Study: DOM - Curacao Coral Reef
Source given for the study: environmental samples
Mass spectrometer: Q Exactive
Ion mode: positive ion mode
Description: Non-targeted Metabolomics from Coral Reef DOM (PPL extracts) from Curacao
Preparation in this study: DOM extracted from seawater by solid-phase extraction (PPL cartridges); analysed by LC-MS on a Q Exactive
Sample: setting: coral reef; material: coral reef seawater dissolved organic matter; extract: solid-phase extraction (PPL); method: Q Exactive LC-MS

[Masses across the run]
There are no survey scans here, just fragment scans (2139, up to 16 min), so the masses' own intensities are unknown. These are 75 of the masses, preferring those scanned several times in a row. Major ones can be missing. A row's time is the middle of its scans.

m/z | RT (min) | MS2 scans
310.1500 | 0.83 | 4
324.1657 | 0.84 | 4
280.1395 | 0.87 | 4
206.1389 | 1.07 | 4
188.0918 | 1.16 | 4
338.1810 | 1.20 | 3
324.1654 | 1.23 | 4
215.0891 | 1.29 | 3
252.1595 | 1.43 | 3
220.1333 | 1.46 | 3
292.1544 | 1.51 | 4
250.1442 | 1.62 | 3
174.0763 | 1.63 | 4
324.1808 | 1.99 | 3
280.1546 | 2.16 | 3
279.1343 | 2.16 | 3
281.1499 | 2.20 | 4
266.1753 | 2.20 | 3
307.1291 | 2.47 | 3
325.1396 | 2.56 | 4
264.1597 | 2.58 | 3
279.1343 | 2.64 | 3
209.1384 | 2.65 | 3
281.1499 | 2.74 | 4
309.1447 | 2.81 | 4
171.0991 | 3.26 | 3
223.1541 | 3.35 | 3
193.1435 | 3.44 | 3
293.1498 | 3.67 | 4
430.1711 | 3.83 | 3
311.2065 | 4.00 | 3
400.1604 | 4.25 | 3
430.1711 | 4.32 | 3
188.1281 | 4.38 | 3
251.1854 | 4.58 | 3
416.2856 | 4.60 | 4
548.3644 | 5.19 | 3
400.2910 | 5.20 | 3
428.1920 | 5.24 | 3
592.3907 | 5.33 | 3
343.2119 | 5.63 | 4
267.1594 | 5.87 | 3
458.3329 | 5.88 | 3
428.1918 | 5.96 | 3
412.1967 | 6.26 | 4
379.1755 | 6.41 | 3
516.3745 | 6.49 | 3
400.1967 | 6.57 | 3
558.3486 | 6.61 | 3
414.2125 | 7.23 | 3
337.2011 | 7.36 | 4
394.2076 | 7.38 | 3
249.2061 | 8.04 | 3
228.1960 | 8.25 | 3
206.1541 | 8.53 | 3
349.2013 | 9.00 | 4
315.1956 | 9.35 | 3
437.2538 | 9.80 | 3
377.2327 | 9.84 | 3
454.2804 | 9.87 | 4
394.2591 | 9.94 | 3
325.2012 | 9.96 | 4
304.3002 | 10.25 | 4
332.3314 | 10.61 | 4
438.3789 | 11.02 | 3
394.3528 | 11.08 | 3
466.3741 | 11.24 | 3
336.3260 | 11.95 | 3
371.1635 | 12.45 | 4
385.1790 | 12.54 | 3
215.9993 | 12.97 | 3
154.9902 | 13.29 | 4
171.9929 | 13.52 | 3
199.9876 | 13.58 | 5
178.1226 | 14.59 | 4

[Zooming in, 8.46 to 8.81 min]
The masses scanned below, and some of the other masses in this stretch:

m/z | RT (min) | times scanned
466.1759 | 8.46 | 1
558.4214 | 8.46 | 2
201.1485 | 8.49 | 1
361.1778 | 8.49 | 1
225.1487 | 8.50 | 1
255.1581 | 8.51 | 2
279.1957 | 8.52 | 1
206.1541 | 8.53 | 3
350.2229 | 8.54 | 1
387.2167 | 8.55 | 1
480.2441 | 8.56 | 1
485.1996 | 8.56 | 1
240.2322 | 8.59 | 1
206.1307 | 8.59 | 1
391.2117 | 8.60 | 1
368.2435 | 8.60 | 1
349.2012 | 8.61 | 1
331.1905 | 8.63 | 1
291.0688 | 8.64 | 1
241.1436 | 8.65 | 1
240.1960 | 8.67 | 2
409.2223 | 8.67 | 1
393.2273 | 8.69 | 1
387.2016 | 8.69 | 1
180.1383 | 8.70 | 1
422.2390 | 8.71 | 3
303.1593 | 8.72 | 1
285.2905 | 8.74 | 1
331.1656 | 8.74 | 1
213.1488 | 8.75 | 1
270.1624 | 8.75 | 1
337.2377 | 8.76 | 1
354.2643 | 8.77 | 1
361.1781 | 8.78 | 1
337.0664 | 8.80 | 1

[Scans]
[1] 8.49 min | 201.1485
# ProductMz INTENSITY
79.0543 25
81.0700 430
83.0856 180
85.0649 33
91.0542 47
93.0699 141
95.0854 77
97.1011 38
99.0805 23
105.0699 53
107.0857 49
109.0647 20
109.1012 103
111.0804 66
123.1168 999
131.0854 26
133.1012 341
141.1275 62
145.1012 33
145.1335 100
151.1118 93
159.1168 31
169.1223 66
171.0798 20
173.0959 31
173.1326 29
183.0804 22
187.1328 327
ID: Ion C11H21O3+, likely [M+H]+ of C11H20O3; structure open. Estimated probability 0.99. Likely class: Fatty Acyls.
Structure candidates for C11H20O3 [M+H]+, most likely first:
- 43% Methyl 9-oxodecanoate, COC(=O)CCCCCCCC(C)=O
- 5% methyl (2S,4S,6R)-2,4,6-trimethyl-7-oxoheptanoate, COC(=O)C(C)CC(C)CC(C)C=O
- 52% something else
Annotated peaks:
- m/z 187.1328 C10H19O3+
- m/z 169.1223 C10H17O2+
- m/z 151.1118 C10H15O+
- m/z 141.1275 C9H17O+
- m/z 133.1012 C10H13+
- m/z 123.1168 C9H15+
- m/z 111.0804 C7H11O+
- m/z 109.1012 C8H13+
- m/z 107.0857 C8H11+
- m/z 105.0699 C8H9+
- m/z 95.0854 C7H11+
- m/z 93.0699 C7H9+
- m/z 91.0542 C7H7+
- m/z 83.0856 C6H11+
- m/z 81.0700 C6H9+

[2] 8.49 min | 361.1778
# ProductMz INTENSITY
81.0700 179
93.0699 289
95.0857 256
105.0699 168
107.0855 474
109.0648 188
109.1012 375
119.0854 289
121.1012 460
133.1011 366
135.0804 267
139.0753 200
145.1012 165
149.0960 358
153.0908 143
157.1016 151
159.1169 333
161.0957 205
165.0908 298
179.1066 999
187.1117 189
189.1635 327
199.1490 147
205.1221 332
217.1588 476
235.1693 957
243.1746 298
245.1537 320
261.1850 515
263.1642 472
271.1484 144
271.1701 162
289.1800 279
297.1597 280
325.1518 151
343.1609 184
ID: Ranked ion formulas (unconfirmed): C17H30O6P+ 0.56; C22H26NaO3+ 0.17. If right, neutral C17H29O6P, [M+H]+. Under C17H30O6P+: fragments: 263.1642 C16H23O3+, 261.1850 C17H25O2+, 245.1537 C16H21O2+, 235.1693 C15H23O2+, 217.1588 C15H21O+, 205.1221 C13H17O2+, 199.1490 C15H19+, 189.1635 C14H21+, 187.1117 C13H15O+, 179.1066 C11H15O2+, 165.0908 C10H13O2+, 161.0957 C11H13O+, 159.1169 C12H15+, 157.1016 C12H13+, 153.0908 C9H13O2+, 149.0960 C10H13O+, 145.1012 C11H13+, 139.0753 C8H11O2+, 135.0804 C9H11O+, 133.1011 C10H13+, 121.1012 C9H13+, 119.0854 C9H11+, 109.1012 C8H13+, 109.0648 C7H9O+, 107.0855 C8H11+, 105.0699 C8H9+, 95.0857 C7H11+, 93.0699 C7H9+, 81.0700 C6H9+. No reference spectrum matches.

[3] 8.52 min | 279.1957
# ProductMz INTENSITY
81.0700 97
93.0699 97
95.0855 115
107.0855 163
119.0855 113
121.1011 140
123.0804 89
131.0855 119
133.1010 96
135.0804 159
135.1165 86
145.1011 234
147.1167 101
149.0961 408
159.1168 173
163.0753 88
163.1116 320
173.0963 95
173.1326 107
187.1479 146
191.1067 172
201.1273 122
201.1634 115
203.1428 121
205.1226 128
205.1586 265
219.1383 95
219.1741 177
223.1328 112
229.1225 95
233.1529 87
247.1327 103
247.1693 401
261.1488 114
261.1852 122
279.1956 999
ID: Ion formula C17H27O3+; adduct and structure open. Estimated probability 1.00.
Annotated peaks:
- m/z 279.1956 C17H27O3+ (precursor)
- m/z 261.1852 C17H25O2+
- m/z 247.1693 C16H23O2+
- m/z 233.1529 C15H21O2+
- m/z 223.1328 C13H19O3+
- m/z 219.1741 C15H23O+
- m/z 219.1383 C14H19O2+
- m/z 205.1586 C14H21O+
- m/z 205.1226 C13H17O2+
- m/z 203.1428 C14H19O+
- m/z 201.1634 C15H21+
- m/z 201.1273 C14H17O+
- m/z 191.1067 C12H15O2+
- m/z 187.1479 C14H19+
- m/z 173.1326 C13H17+
- m/z 163.1116 C11H15O+
- m/z 163.0753 C10H11O2+
- m/z 159.1168 C12H15+
- m/z 149.0961 C10H13O+
- m/z 147.1167 C11H15+
- m/z 145.1011 C11H13+
- m/z 135.1165 C10H15+
- m/z 135.0804 C9H11O+
- m/z 133.1010 C10H13+
- m/z 131.0855 C10H11+
- m/z 123.0804 C8H11O+
- m/z 121.1011 C9H13+
- m/z 119.0855 C9H11+
- m/z 107.0855 C8H11+
- m/z 95.0855 C7H11+
- m/z 93.0699 C7H9+
- m/z 81.0700 C6H9+

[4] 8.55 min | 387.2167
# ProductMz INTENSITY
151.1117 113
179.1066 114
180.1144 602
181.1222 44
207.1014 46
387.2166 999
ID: Ion formula C23H31O5+; adduct and structure open. Estimated probability 0.99. Likely class: Pyrans.
Annotated peaks:
- m/z 387.2166 C23H31O5+ (precursor)
- m/z 207.1014 C12H15O3+
- m/z 181.1222 C11H17O2+
- m/z 180.1144 C11H16O2+•
- m/z 179.1066 C11H15O2+
- m/z 151.1117 C10H15O+

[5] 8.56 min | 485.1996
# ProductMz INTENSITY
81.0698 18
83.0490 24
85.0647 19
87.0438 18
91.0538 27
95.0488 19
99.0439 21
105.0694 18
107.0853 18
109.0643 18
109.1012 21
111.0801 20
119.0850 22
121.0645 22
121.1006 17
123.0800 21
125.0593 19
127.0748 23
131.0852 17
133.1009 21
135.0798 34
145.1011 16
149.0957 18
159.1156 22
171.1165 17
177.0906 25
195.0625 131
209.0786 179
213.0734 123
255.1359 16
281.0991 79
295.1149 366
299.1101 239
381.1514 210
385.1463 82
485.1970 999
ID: Ion C21H34NaO11+, likely [M+Na]+ of C21H34O11; structure open. Estimated probability 0.96. Likely class: Carboxylic acids and derivatives.
Structure candidates for C21H34O11 [M+Na]+, most likely first:
- 23% COC(=O)CC(C)OC(=O)CC(C)OC(=O)CC(C)OC(=O)CC(C)OC(=O)CC(C)O (in silico)
- 77% something else
Annotated peaks:
- m/z 485.1970 C21H34NaO11+ (precursor)
- m/z 385.1463 C16H26NaO9+
- m/z 381.1514 C17H26NaO8+
- m/z 299.1101 C12H20NaO7+
- m/z 295.1149 C13H20NaO6+
- m/z 281.0991 C12H18NaO6+
- m/z 255.1359 C15H20NaO2+
- m/z 213.0734 C8H14NaO5+
- m/z 209.0786 C9H14NaO4+
- m/z 195.0625 C8H12NaO4+
- m/z 177.0906 C11H13O2+
- m/z 171.1165 C13H15+
- m/z 149.0957 C10H13O+
- m/z 145.1011 C11H13+
- m/z 135.0798 C9H11O+
- m/z 133.1009 C10H13+
- m/z 131.0852 C10H11+
- m/z 127.0748 C7H11O2+
- m/z 125.0593 C7H9O2+
- m/z 123.0800 C8H11O+
- m/z 121.1006 C9H13+
- m/z 121.0645 C8H9O+
- m/z 119.0850 C9H11+
- m/z 111.0801 C7H11O+
- m/z 109.1012 C8H13+
- m/z 109.0643 C7H9O+
- m/z 107.0853 C8H11+
- m/z 105.0694 C8H9+
- m/z 99.0439 C5H7O2+
- m/z 95.0488 C6H7O+
- m/z 91.0538 C7H7+
- m/z 87.0438 C4H7O2+
- m/z 85.0647 C5H9O+
- m/z 83.0490 C5H7O+
- m/z 81.0698 C6H9+

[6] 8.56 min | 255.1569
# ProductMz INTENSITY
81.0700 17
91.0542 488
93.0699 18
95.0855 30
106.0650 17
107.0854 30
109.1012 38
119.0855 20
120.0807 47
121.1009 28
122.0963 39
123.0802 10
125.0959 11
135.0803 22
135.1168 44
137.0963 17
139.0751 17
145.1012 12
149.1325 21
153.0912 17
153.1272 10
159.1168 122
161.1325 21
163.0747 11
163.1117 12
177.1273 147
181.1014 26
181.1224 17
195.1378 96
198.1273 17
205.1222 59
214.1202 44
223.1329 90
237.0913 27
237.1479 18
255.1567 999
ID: Ion C12H24NaO4+, likely [M+Na]+ of C12H24O4; structure open. This ion alone may not settle the call. Estimated probability 0.87.
Annotated peaks:
- m/z 255.1567 C12H24NaO4+ (precursor)
- m/z 195.1378 C12H19O2+
- m/z 177.1273 C12H17O+
- m/z 161.1325 C12H17+
- m/z 159.1168 C12H15+
- m/z 149.1325 C11H17+
- m/z 135.1168 C10H15+
- m/z 135.0803 C9H11O+
- m/z 121.1009 C9H13+
- m/z 119.0855 C9H11+
- m/z 109.1012 C8H13+
- m/z 107.0854 C8H11+
- m/z 95.0855 C7H11+
- m/z 91.0542 C7H7+

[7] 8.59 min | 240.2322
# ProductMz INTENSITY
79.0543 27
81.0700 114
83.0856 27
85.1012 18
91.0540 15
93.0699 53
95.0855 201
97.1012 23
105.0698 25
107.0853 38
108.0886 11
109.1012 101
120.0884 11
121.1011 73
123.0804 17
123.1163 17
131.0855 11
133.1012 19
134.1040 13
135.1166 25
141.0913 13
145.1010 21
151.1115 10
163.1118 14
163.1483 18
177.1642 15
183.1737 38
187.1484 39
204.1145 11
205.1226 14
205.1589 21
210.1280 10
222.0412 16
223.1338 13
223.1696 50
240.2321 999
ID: Ion formula C15H30NO+; adduct and structure open. Estimated probability 0.99.
Annotated peaks:
- m/z 240.2321 C15H30NO+ (precursor)
- m/z 183.1737 C12H23O+
- m/z 177.1642 C13H21+
- m/z 163.1483 C12H19+
- m/z 123.1163 C9H15+
- m/z 123.0804 C8H11O+
- m/z 121.1011 C9H13+
- m/z 109.1012 C8H13+
- m/z 107.0853 C8H11+
- m/z 105.0698 C8H9+
- m/z 97.1012 C7H13+
- m/z 95.0855 C7H11+
- m/z 93.0699 C7H9+
- m/z 91.0540 C7H7+
- m/z 85.1012 C6H13+
- m/z 83.0856 C6H11+
- m/z 81.0700 C6H9+
- m/z 79.0543 C6H7+

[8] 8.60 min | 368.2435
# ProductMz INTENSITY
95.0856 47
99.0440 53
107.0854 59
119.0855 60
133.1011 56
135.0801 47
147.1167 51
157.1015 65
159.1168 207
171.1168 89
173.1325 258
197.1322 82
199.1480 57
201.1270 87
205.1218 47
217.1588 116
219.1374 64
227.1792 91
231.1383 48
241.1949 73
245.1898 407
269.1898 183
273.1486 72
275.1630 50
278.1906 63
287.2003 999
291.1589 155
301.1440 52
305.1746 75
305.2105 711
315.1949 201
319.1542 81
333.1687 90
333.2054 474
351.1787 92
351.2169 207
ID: Ion C20H34NO5+, likely [M+NH4]+ of C20H30O5; structure open. Estimated probability 0.99.
Annotated peaks:
- m/z 351.2169 C20H31O5+
- m/z 333.2054 C20H29O4+
- m/z 315.1949 C20H27O3+
- m/z 305.2105 C19H29O3+
- m/z 305.1746 C18H25O4+
- m/z 291.1589 C17H23O4+
- m/z 287.2003 C19H27O2+
- m/z 278.1906 C20H24N+
- m/z 273.1486 C17H21O3+
- m/z 269.1898 C19H25O+
- m/z 245.1898 C17H25O+
- m/z 241.1949 C18H25+
- m/z 227.1792 C17H23+
- m/z 219.1374 C14H19O2+
- m/z 217.1588 C15H21O+
- m/z 205.1218 C13H17O2+
- m/z 201.1270 C14H17O+
- m/z 199.1480 C15H19+
- m/z 197.1322 C15H17+
- m/z 173.1325 C13H17+
- m/z 171.1168 C13H15+
- m/z 159.1168 C12H15+
- m/z 157.1015 C12H13+
- m/z 147.1167 C11H15+
- m/z 135.0801 C9H11O+
- m/z 133.1011 C10H13+
- m/z 119.0855 C9H11+
- m/z 107.0854 C8H11+
- m/z 99.0440 C5H7O2+
- m/z 95.0856 C7H11+

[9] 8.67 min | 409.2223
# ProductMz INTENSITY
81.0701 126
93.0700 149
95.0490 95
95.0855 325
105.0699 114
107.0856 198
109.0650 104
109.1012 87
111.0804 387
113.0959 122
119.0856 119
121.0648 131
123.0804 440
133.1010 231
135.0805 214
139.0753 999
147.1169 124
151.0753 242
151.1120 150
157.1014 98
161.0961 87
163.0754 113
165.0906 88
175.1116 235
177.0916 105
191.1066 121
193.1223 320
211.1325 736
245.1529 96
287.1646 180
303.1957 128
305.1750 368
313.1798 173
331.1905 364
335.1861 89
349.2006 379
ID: Best ion formula, uncertain: C22H33O7+. Estimated probability 0.89.
Structure candidates for C22H32O7 [M+H]+, most likely first:
- 15% C=C1C(=O)OC2CC1C(OC(C)=O)CC1(C)OC1CCC1(C)OC1CCC2(C)O
- 5% Mangromicin I, C=C1C(=O)CC2OC(=O)C(=C(O)C2CC)CCC2(C)CC(C)C(O2)C(O)C1OC
- 80% something else
Annotated peaks:
- m/z 349.2006 C20H29O5+
- m/z 335.1861 C19H27O5+
- m/z 331.1905 C20H27O4+
- m/z 313.1798 C20H25O3+
- m/z 305.1750 C18H25O4+
- m/z 303.1957 C19H27O3+
- m/z 287.1646 C18H23O3+
- m/z 245.1529 C16H21O2+
- m/z 211.1325 C12H19O3+
- m/z 193.1223 C12H17O2+
- m/z 191.1066 C12H15O2+
- m/z 177.0916 C11H13O2+
- m/z 175.1116 C12H15O+
- m/z 165.0906 C10H13O2+
- m/z 163.0754 C10H11O2+
- m/z 161.0961 C11H13O+
- m/z 157.1014 C12H13+
- m/z 151.1120 C10H15O+
- m/z 151.0753 C9H11O2+
- m/z 147.1169 C11H15+
- m/z 139.0753 C8H11O2+
- m/z 135.0805 C9H11O+
- m/z 133.1010 C10H13+
- m/z 123.0804 C8H11O+
- m/z 121.0648 C8H9O+
- m/z 119.0856 C9H11+
- m/z 113.0959 C7H13O+
- m/z 111.0804 C7H11O+
- m/z 109.1012 C8H13+
- m/z 109.0650 C7H9O+
- m/z 107.0856 C8H11+
- m/z 105.0699 C8H9+
- m/z 95.0855 C7H11+
- m/z 95.0490 C6H7O+
- m/z 93.0700 C7H9+
- m/z 81.0701 C6H9+

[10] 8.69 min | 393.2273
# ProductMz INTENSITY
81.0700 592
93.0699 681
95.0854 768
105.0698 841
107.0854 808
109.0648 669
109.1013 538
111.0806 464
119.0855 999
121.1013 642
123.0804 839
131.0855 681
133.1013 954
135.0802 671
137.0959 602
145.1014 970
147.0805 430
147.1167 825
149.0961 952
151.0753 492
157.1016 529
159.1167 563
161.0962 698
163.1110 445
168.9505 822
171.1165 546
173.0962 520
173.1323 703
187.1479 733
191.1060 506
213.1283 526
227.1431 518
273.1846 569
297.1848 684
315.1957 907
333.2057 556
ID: Ion formula C22H33O6+; adduct and structure open. Estimated probability 1.00.
Annotated peaks:
- m/z 333.2057 C20H29O4+
- m/z 315.1957 C20H27O3+
- m/z 297.1848 C20H25O2+
- m/z 273.1846 C18H25O2+
- m/z 227.1431 C16H19O+
- m/z 213.1283 C15H17O+
- m/z 191.1060 C12H15O2+
- m/z 187.1479 C14H19+
- m/z 173.1323 C13H17+
- m/z 173.0962 C12H13O+
- m/z 171.1165 C13H15+
- m/z 163.1110 C11H15O+
- m/z 161.0962 C11H13O+
- m/z 159.1167 C12H15+
- m/z 157.1016 C12H13+
- m/z 151.0753 C9H11O2+
- m/z 149.0961 C10H13O+
- m/z 147.1167 C11H15+
- m/z 147.0805 C10H11O+
- m/z 145.1014 C11H13+
- m/z 137.0959 C9H13O+
- m/z 135.0802 C9H11O+
- m/z 133.1013 C10H13+
- m/z 131.0855 C10H11+
- m/z 123.0804 C8H11O+
- m/z 121.1013 C9H13+
- m/z 119.0855 C9H11+
- m/z 111.0806 C7H11O+
- m/z 109.1013 C8H13+
- m/z 109.0648 C7H9O+
- m/z 107.0854 C8H11+
- m/z 105.0698 C8H9+
- m/z 95.0854 C7H11+
- m/z 93.0699 C7H9+
- m/z 81.0700 C6H9+

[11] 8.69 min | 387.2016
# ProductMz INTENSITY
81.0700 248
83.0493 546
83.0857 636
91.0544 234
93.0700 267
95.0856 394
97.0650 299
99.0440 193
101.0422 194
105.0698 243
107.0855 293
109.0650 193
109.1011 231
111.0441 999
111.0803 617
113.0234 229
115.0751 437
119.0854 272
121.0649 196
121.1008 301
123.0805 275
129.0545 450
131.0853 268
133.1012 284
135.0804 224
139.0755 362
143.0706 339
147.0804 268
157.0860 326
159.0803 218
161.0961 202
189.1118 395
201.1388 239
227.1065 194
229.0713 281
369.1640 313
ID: Ranked ion formulas (unconfirmed): C19H31O8+ 0.84. Under C19H31O8+: assigned product ions: 229.0713 C10H13O6+, 189.1118 C9H17O4+, 161.0961 C11H13O+, 159.0803 C11H11O+, 157.0860 C8H13O3+, 147.0804 C10H11O+, 143.0706 C7H11O3+, 139.0755 C8H11O2+, 135.0804 C9H11O+, 133.1012 C10H13+, 131.0853 C10H11+, 129.0545 C6H9O3+, 123.0805 C8H11O+, 121.1008 C9H13+, 121.0649 C8H9O+, 119.0854 C9H11+, 115.0751 C6H11O2+, 113.0234 C5H5O3+, 111.0803 C7H11O+, 111.0441 C6H7O2+, 109.1011 C8H13+, 109.0650 C7H9O+, 107.0855 C8H11+, 105.0698 C8H9+, 99.0440 C5H7O2+, 97.0650 C6H9O+, 95.0856 C7H11+, 93.0700 C7H9+, 91.0544 C7H7+, 83.0857 C6H11+, 83.0493 C5H7O+, 81.0700 C6H9+. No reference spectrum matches.

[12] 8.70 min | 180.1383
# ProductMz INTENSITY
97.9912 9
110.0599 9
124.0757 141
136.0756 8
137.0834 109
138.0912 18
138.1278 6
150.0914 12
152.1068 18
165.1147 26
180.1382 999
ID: Ion formula C11H18NO+; adduct and structure open. Estimated probability 1.00.
Annotated peaks:
- m/z 180.1382 C11H18NO+ (precursor)
- m/z 165.1147 C10H15NO+•
- m/z 152.1068 C9H14NO+
- m/z 150.0914 C9H12NO+
- m/z 138.1278 C9H16N+
- m/z 138.0912 C8H12NO+
- m/z 137.0834 C8H11NO+•
- m/z 136.0756 C8H10NO+
- m/z 124.0757 C7H10NO+
- m/z 110.0599 C6H8NO+

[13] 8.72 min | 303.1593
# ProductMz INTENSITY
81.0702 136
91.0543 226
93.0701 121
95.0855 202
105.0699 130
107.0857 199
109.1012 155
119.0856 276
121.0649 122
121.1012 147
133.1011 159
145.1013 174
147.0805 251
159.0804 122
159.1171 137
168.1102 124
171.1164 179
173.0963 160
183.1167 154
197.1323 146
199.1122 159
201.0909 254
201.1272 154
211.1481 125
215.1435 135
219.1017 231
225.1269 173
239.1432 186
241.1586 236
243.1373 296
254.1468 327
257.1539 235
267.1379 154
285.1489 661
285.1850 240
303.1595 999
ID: Ion formula C18H23O4+; adduct and structure open. Estimated probability 0.99.
Annotated peaks:
- m/z 303.1595 C18H23O4+ (precursor)
- m/z 285.1489 C18H21O3+
- m/z 267.1379 C18H19O2+
- m/z 257.1539 C17H21O2+
- m/z 243.1373 C16H19O2+
- m/z 241.1586 C17H21O+
- m/z 239.1432 C17H19O+
- m/z 225.1269 C16H17O+
- m/z 219.1017 C13H15O3+
- m/z 215.1435 C15H19O+
- m/z 211.1481 C16H19+
- m/z 201.1272 C14H17O+
- m/z 201.0909 C13H13O2+
- m/z 199.1122 C14H15O+
- m/z 197.1323 C15H17+
- m/z 183.1167 C14H15+
- m/z 173.0963 C12H13O+
- m/z 171.1164 C13H15+
- m/z 159.1171 C12H15+
- m/z 159.0804 C11H11O+
- m/z 147.0805 C10H11O+
- m/z 145.1013 C11H13+
- m/z 133.1011 C10H13+
- m/z 121.1012 C9H13+
- m/z 121.0649 C8H9O+
- m/z 119.0856 C9H11+
- m/z 109.1012 C8H13+
- m/z 107.0857 C8H11+
- m/z 105.0699 C8H9+
- m/z 95.0855 C7H11+
- m/z 93.0701 C7H9+
- m/z 91.0543 C7H7+
- m/z 81.0702 C6H9+

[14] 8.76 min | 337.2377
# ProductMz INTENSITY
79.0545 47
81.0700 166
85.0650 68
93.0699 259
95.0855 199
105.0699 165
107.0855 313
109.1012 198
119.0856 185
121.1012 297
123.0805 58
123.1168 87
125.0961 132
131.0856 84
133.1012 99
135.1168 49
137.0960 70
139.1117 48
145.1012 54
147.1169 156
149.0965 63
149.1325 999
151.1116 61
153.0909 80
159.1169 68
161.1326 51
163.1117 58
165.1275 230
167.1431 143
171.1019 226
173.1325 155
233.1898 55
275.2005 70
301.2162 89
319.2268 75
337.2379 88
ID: Ion formula C20H33O4+; adduct and structure open. Estimated probability 1.00.
Annotated peaks:
- m/z 337.2379 C20H33O4+ (precursor)
- m/z 319.2268 C20H31O3+
- m/z 301.2162 C20H29O2+
- m/z 275.2005 C18H27O2+
- m/z 233.1898 C16H25O+
- m/z 173.1325 C13H17+
- m/z 171.1019 C9H15O3+
- m/z 167.1431 C11H19O+
- m/z 165.1275 C11H17O+
- m/z 163.1117 C11H15O+
- m/z 161.1326 C12H17+
- m/z 159.1169 C12H15+
- m/z 153.0909 C9H13O2+
- m/z 151.1116 C10H15O+
- m/z 149.1325 C11H17+
- m/z 149.0965 C10H13O+
- m/z 147.1169 C11H15+
- m/z 145.1012 C11H13+
- m/z 139.1117 C9H15O+
- m/z 137.0960 C9H13O+
- m/z 135.1168 C10H15+
- m/z 133.1012 C10H13+
- m/z 131.0856 C10H11+
- m/z 125.0961 C8H13O+
- m/z 123.1168 C9H15+
- m/z 123.0805 C8H11O+
- m/z 121.1012 C9H13+
- m/z 119.0856 C9H11+
- m/z 109.1012 C8H13+
- m/z 107.0855 C8H11+
- m/z 105.0699 C8H9+
- m/z 95.0855 C7H11+
- m/z 93.0699 C7H9+
- m/z 85.0650 C5H9O+
- m/z 81.0700 C6H9+
- m/z 79.0545 C6H7+

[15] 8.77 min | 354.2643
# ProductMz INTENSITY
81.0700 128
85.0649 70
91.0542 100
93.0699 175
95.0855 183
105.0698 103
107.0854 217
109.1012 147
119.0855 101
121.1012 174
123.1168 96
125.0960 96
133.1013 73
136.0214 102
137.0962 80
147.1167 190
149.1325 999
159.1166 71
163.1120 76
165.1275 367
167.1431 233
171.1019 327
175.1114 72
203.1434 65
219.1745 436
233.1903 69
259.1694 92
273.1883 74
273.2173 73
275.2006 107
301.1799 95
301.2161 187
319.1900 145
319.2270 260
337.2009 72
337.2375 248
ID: Ion C20H36NO4+, likely [M+NH4]+ of C20H32O4; structure open. Estimated probability 0.99.
Annotated peaks:
- m/z 337.2375 C20H33O4+
- m/z 319.2270 C20H31O3+
- m/z 301.2161 C20H29O2+
- m/z 275.2006 C18H27O2+
- m/z 259.1694 C17H23O2+
- m/z 233.1903 C16H25O+
- m/z 219.1745 C15H23O+
- m/z 175.1114 C12H15O+
- m/z 171.1019 C9H15O3+
- m/z 167.1431 C11H19O+
- m/z 165.1275 C11H17O+
- m/z 163.1120 C11H15O+
- m/z 159.1166 C12H15+
- m/z 149.1325 C11H17+
- m/z 147.1167 C11H15+
- m/z 137.0962 C9H13O+
- m/z 133.1013 C10H13+
- m/z 125.0960 C8H13O+
- m/z 123.1168 C9H15+
- m/z 121.1012 C9H13+
- m/z 119.0855 C9H11+
- m/z 109.1012 C8H13+
- m/z 107.0854 C8H11+
- m/z 105.0698 C8H9+
- m/z 95.0855 C7H11+
- m/z 93.0699 C7H9+
- m/z 91.0542 C7H7+
- m/z 85.0649 C5H9O+
- m/z 81.0700 C6H9+

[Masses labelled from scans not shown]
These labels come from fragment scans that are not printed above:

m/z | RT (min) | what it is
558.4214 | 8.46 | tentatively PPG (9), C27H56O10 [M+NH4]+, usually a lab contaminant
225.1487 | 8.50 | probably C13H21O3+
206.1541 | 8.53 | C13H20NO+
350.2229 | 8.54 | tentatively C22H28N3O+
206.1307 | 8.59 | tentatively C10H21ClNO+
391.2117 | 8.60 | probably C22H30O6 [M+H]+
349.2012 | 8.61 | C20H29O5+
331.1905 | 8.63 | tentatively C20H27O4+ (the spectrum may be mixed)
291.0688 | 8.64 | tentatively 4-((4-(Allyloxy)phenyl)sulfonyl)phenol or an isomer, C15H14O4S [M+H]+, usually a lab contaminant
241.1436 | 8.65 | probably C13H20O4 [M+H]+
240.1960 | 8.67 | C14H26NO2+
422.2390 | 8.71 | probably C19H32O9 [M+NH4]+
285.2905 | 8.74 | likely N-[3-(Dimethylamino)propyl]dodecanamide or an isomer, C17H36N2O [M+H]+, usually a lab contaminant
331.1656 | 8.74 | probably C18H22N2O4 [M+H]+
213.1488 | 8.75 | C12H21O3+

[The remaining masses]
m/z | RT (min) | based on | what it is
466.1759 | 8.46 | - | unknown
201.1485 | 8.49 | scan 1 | probably C11H20O3 [M+H]+
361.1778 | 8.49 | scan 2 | unknown
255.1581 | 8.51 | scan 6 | probably C12H24O4 [M+Na]+
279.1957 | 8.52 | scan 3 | C17H27O3+
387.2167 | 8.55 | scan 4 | C23H31O5+
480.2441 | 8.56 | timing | probably [M+NH4]+ of the molecule that gives 485.1996 (C21H34O11)
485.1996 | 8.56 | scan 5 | probably C21H34O11 [M+Na]+
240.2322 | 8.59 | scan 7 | C15H30NO+
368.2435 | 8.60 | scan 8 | probably C20H30O5 [M+NH4]+
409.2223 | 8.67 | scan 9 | tentatively C22H33O7+
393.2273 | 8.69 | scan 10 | C22H33O6+
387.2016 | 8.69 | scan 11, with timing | probably [M+H-H2O]+ of the molecule that gives 422.2390 (C19H32O9)
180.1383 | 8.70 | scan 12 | C11H18NO+
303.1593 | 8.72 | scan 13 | C18H23O4+
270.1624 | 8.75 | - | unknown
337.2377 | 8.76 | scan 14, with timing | probably [M+H]+ of the molecule that gives 354.2643 (C20H32O4)
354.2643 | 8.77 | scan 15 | probably C20H32O4 [M+NH4]+
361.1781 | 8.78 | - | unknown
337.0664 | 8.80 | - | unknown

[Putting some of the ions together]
- At 8.56 min, 2 masses probably come from one molecule, C21H34O11: 485.1996 [M+Na]+ and 480.2441 [M+NH4]+.
- At 8.71 min, 2 masses probably come from one molecule, C19H32O9: 422.2390 [M+NH4]+ and 387.2016 [M+H-H2O]+.
- At 8.77 min, 2 masses probably come from one molecule, C20H32O4: 354.2643 [M+NH4]+ and 337.2377 [M+H]+.